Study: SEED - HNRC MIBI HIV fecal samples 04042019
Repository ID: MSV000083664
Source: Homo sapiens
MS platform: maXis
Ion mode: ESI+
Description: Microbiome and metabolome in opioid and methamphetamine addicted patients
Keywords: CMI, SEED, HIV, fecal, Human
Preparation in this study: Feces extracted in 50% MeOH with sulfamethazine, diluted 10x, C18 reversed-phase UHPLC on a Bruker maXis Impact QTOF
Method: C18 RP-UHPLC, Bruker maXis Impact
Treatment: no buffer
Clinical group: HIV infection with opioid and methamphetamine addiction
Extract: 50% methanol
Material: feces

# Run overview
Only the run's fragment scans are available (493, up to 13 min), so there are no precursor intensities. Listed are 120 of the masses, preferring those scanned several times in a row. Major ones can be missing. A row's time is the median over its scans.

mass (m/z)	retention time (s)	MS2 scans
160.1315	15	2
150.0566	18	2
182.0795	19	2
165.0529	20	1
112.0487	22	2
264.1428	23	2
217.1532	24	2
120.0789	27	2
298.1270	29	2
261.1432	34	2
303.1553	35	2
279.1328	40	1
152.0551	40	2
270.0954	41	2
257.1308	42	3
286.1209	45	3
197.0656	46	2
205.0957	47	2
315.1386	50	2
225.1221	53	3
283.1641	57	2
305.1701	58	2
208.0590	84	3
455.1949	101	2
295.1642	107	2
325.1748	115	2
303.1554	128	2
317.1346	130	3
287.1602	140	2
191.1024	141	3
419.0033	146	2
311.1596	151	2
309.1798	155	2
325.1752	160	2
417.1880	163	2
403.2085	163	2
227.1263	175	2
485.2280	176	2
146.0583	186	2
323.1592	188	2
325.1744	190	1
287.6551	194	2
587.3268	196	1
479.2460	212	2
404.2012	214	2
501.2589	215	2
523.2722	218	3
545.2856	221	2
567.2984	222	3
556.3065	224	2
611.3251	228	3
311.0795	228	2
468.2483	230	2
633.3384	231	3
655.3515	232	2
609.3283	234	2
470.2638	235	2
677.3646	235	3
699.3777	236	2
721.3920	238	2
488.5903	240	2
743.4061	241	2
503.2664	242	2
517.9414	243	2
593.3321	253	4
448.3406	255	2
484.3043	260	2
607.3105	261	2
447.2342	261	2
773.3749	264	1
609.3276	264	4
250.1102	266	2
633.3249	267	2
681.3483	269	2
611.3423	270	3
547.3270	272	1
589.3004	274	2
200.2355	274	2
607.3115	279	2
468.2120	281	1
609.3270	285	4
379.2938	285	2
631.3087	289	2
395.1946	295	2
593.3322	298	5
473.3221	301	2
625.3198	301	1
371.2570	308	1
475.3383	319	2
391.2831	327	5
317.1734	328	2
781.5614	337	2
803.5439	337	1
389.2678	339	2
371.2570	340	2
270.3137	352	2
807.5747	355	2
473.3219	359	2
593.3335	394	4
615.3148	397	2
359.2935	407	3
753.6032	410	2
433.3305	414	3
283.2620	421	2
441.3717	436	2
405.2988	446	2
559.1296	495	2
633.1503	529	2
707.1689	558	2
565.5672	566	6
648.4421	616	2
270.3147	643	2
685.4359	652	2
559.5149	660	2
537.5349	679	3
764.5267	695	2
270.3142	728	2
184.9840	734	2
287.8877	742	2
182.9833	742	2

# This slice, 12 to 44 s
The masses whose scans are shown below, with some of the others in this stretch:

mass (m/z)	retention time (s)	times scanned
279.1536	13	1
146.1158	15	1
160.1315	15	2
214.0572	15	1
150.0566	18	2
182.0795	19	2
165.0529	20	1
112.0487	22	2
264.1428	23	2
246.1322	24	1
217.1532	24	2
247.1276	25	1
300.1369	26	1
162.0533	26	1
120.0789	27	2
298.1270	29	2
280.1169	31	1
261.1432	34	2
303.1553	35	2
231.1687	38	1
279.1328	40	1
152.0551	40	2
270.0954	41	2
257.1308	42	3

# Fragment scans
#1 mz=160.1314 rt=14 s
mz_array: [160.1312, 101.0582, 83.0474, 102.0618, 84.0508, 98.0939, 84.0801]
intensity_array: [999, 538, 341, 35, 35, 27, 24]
Fragments: 101.0582 C5H9O2+, 98.0939 C6H12N+, 84.0801 C5H10N+, 83.0474 C5H7O+. Ion formula C8H18NO2+; adduct and structure open.

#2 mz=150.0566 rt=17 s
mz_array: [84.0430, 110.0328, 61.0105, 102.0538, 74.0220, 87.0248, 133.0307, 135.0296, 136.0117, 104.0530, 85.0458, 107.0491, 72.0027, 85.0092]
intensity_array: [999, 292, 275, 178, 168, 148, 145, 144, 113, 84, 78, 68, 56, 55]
Precursor loses CH4S to 102.0538. Ion formula C5H12NO2S+; adduct and structure open. This scan alone may not settle the call.

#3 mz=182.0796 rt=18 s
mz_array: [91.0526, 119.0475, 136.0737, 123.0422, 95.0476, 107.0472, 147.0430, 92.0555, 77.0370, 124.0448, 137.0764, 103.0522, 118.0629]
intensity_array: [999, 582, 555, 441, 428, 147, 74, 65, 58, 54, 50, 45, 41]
Fragment formulas: 136.0737 C8H10NO+, 119.0475 C8H7O+, 91.0526 C7H7+. Tyrosine, C9H11NO3, [M+H]+, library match (level 2). SMILES c1cc(O)ccc1CC(N)C(=O)O

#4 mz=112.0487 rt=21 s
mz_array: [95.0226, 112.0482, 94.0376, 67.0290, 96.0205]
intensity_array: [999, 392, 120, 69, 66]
[M+H]+ of Cytosine (C4H5N3O); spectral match. Nc1ccnc(=O)[nH]1

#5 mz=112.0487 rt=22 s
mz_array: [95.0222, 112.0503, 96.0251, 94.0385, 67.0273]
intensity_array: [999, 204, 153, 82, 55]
Precursor loses NH3 to 95.0222. Peaks explained: 95.0222 C4H3N2O+, 94.0385 C4H4N3+, 67.0273 C3H3N2+. [M+H]+ of C4H5N3O; best candidate, uncertain: Cytosine, N=c1ccnc(O)[nH]1.
Chance of each structure for C4H5N3O [M+H]+:
Cytosine, N=c1ccnc(O)[nH]1 (52%)
4-methanimidoyl-1,3-dihydroimidazol-2-one, N=Cc1c[nH]c(=O)[nH]1 (6%)
Isocytosine, Nc1nc(=O)cc[nH]1 (6%)
none of these (36%)

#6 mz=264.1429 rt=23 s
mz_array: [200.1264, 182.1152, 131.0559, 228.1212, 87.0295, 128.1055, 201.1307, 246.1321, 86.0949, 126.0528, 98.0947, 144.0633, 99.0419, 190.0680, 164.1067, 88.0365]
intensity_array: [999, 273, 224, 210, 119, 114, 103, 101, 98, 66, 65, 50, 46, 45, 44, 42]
Fragment formulas: 228.1212 C11H18NO4+, 200.1264 C10H18NO3+, 182.1152 C10H16NO2+. Ion C11H22NO6+, likely [M+H]+ of C11H21NO6; structure open. Class: Carboxylic acids and derivatives.
Chance of each structure for C11H21NO6 [M+H]+:
CC(C)CC(NCC(=O)C(O)C(O)CO)C(=O)O (19%)
CC(C)CC(NCC1(O)OCC(O)C1O)C(=O)O (in silico) (16%)
none of these (65%)

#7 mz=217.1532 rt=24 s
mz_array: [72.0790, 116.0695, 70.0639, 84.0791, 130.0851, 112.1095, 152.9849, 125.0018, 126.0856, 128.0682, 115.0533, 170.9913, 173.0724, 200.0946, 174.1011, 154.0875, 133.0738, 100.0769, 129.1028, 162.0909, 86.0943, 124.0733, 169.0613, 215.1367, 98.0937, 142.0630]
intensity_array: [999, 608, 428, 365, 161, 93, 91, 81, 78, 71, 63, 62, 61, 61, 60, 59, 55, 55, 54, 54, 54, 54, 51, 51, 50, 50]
Assigned product ions: 116.0695 C5H10NO2+, 84.0791 C5H10N+, 72.0790 C4H10N+, 70.0639 C4H8N+. Ion C10H21N2O3+, likely [M+H]+ of C10H20N2O3; structure open.
Chance of each structure for C10H20N2O3 [M+H]+:
Valylvaline, CC(C)C(N)C(=O)NC(C(=O)O)C(C)C (16%)
none of these (84%)

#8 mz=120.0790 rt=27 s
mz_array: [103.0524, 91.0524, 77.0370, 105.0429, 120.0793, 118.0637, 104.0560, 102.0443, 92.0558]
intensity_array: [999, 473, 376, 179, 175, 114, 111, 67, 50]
Fragment formulas: 103.0524 C8H7+, 91.0524 C7H7+. Ion formula C8H10N+; adduct and structure open.

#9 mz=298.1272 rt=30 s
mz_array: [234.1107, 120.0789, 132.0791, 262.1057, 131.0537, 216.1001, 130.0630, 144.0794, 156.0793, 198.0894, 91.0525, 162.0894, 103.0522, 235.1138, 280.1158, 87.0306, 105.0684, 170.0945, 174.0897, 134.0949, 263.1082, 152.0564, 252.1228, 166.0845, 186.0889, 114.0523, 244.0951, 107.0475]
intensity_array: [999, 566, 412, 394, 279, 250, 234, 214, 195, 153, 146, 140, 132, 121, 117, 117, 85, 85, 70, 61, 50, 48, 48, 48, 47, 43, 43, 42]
Ion C14H20NO6+, likely [M+H]+ of C14H19NO6; structure open. Class: Carboxylic acids and derivatives.
Chance of each structure for C14H19NO6 [M+H]+:
O=C(O)C(Cc1ccccc1)NCC1(O)OCC(O)C1O (28%)
O=CC(NC(Cc1ccccc1)C(=O)O)C(O)C(O)CO (in silico) (5%)
O=C(O)C(Cc1ccccc1)N=CC(O)C(O)C(O)CO (in silico) (3%)
none of these (64%)

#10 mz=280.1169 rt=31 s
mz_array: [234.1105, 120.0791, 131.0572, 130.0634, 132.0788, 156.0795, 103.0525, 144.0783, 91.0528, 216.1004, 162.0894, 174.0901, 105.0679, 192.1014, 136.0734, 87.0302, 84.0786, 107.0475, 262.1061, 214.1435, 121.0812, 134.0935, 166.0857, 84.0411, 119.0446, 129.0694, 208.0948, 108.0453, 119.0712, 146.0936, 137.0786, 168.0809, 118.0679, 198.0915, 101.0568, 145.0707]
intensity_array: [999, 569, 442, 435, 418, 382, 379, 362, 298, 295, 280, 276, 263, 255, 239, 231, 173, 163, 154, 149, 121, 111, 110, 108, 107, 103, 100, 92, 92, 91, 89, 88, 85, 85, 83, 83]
Appears at about the same time as scan 9, and the two masses fit one molecule, C14H19NO6, as [M+H]+ there and [M+H-H2O]+ here. The ion is then C14H18NO5+.

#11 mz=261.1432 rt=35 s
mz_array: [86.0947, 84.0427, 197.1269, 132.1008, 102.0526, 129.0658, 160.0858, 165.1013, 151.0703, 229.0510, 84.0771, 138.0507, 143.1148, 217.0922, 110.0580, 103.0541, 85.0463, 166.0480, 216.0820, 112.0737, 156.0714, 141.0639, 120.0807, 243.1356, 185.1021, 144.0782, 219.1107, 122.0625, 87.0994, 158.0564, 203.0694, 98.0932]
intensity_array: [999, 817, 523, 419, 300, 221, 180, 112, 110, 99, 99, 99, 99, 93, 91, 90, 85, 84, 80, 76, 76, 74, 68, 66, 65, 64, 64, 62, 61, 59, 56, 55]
Fragment formulas: 197.1269 C10H17N2O2+, 86.0947 C5H12N+, 84.0427 C4H6NO+. Ion C11H21N2O5+, likely [M+H]+ of C11H20N2O5; structure open.
Chance of each structure for C11H20N2O5 [M+H]+:
Glu-Leu, CC(C)CC(NC(=O)C(N)CCC(=O)O)C(=O)O (35%)
none of these (65%)

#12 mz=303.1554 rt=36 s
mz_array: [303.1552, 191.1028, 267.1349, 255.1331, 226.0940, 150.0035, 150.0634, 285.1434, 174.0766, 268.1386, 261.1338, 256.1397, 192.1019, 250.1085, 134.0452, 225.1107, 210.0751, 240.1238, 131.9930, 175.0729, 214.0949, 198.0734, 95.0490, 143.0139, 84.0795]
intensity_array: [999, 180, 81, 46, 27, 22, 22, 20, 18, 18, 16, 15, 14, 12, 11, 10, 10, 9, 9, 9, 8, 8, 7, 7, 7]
Precursor loses H2O to 285.1434, 2 H2O to 267.1349. Assigned product ions: 267.1349 C14H15N6+, 255.1331 C13H15N6+, 226.0940 C13H12N3O+. Ion C14H19N6O2+, likely [M+H]+ of C14H18N6O2; structure open.
Chance of each structure for C14H18N6O2 [M+H]+:
Nc1nc(NC2CC2)c2ncn(C=C3CC3(CO)CO)c2n1 (31%)
C=CCNc1nc(N)nc2c1ncn2C=C1CC1(CO)CO (5%)
none of these (64%)

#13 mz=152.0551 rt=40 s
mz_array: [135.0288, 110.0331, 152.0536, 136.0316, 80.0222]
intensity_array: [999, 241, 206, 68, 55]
Neutral losses: H3N (ammonia) to 135.0288. [M+H]+, C5H5N5O, Nc1nc(=O)c2[nH]cnc2[nH]1, guanine [level 2] The isomer Isoguanine (Nc1nc(=O)[nH]c2nc[nH]c12) fits about as well.

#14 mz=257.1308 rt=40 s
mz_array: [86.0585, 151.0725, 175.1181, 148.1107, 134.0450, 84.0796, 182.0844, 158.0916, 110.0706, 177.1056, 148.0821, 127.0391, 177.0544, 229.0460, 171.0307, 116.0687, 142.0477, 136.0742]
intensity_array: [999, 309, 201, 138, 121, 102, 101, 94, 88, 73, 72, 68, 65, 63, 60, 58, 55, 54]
By mass alone: 116.0687 C5H10NO2+, 86.0585 C4H8NO+, 84.0796 C5H10N+. Ranked ion formulas (unconfirmed): C12H21N2O2S+, score 0.32. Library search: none.

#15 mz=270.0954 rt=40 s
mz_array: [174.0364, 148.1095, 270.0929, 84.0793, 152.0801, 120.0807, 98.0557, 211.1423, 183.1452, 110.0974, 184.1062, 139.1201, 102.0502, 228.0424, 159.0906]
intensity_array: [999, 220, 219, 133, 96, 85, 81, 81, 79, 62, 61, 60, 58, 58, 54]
Ranked ion formulas (unconfirmed): C12H16NO6+, score 0.66. Top candidate: [M+H]+ of C12H15NO6. If C12H16NO6+: fragment formulas: 174.0364 C6H8NO5+, 148.1095 C10H14N+, 84.0793 C5H10N+. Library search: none.

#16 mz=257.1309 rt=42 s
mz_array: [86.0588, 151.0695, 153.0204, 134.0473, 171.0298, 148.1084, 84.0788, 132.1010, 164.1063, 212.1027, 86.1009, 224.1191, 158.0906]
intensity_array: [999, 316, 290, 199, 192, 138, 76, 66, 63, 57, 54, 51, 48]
By mass alone: 86.0588 C4H8NO+, 84.0788 C5H10N+. No confident formula. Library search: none.

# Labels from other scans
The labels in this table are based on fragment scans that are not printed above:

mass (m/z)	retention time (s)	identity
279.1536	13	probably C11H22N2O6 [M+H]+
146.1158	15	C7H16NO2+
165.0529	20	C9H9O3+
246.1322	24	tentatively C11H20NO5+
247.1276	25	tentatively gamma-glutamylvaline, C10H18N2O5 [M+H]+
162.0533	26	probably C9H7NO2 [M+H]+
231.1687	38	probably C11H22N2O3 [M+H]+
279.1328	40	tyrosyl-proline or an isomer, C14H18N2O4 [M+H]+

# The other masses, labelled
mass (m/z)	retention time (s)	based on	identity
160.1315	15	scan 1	C8H18NO2+
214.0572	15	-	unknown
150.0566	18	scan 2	probably C5H12NO2S+
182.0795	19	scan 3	putatively Tyrosine, C9H11NO3 [M+H]+
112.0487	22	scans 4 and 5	putatively Cytosine, C4H5N3O [M+H]+
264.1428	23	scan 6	probably C11H21NO6 [M+H]+
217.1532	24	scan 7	probably C10H20N2O3 [M+H]+
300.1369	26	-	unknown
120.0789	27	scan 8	C8H10N+
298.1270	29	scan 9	probably C14H19NO6 [M+H]+
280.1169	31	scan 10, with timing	probably [M+H-H2O]+ of the molecule that gives 298.1270 (C14H19NO6)
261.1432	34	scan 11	probably C11H20N2O5 [M+H]+
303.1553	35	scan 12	probably C14H18N6O2 [M+H]+
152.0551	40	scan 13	putatively guanine or an isomer, C5H5N5O [M+H]+
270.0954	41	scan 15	unknown
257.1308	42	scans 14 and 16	unknown

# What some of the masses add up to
- At 29 s, 2 masses probably come from one molecule, C14H19NO6: 298.1270 [M+H]+ and 280.1169 [M+H-H2O]+.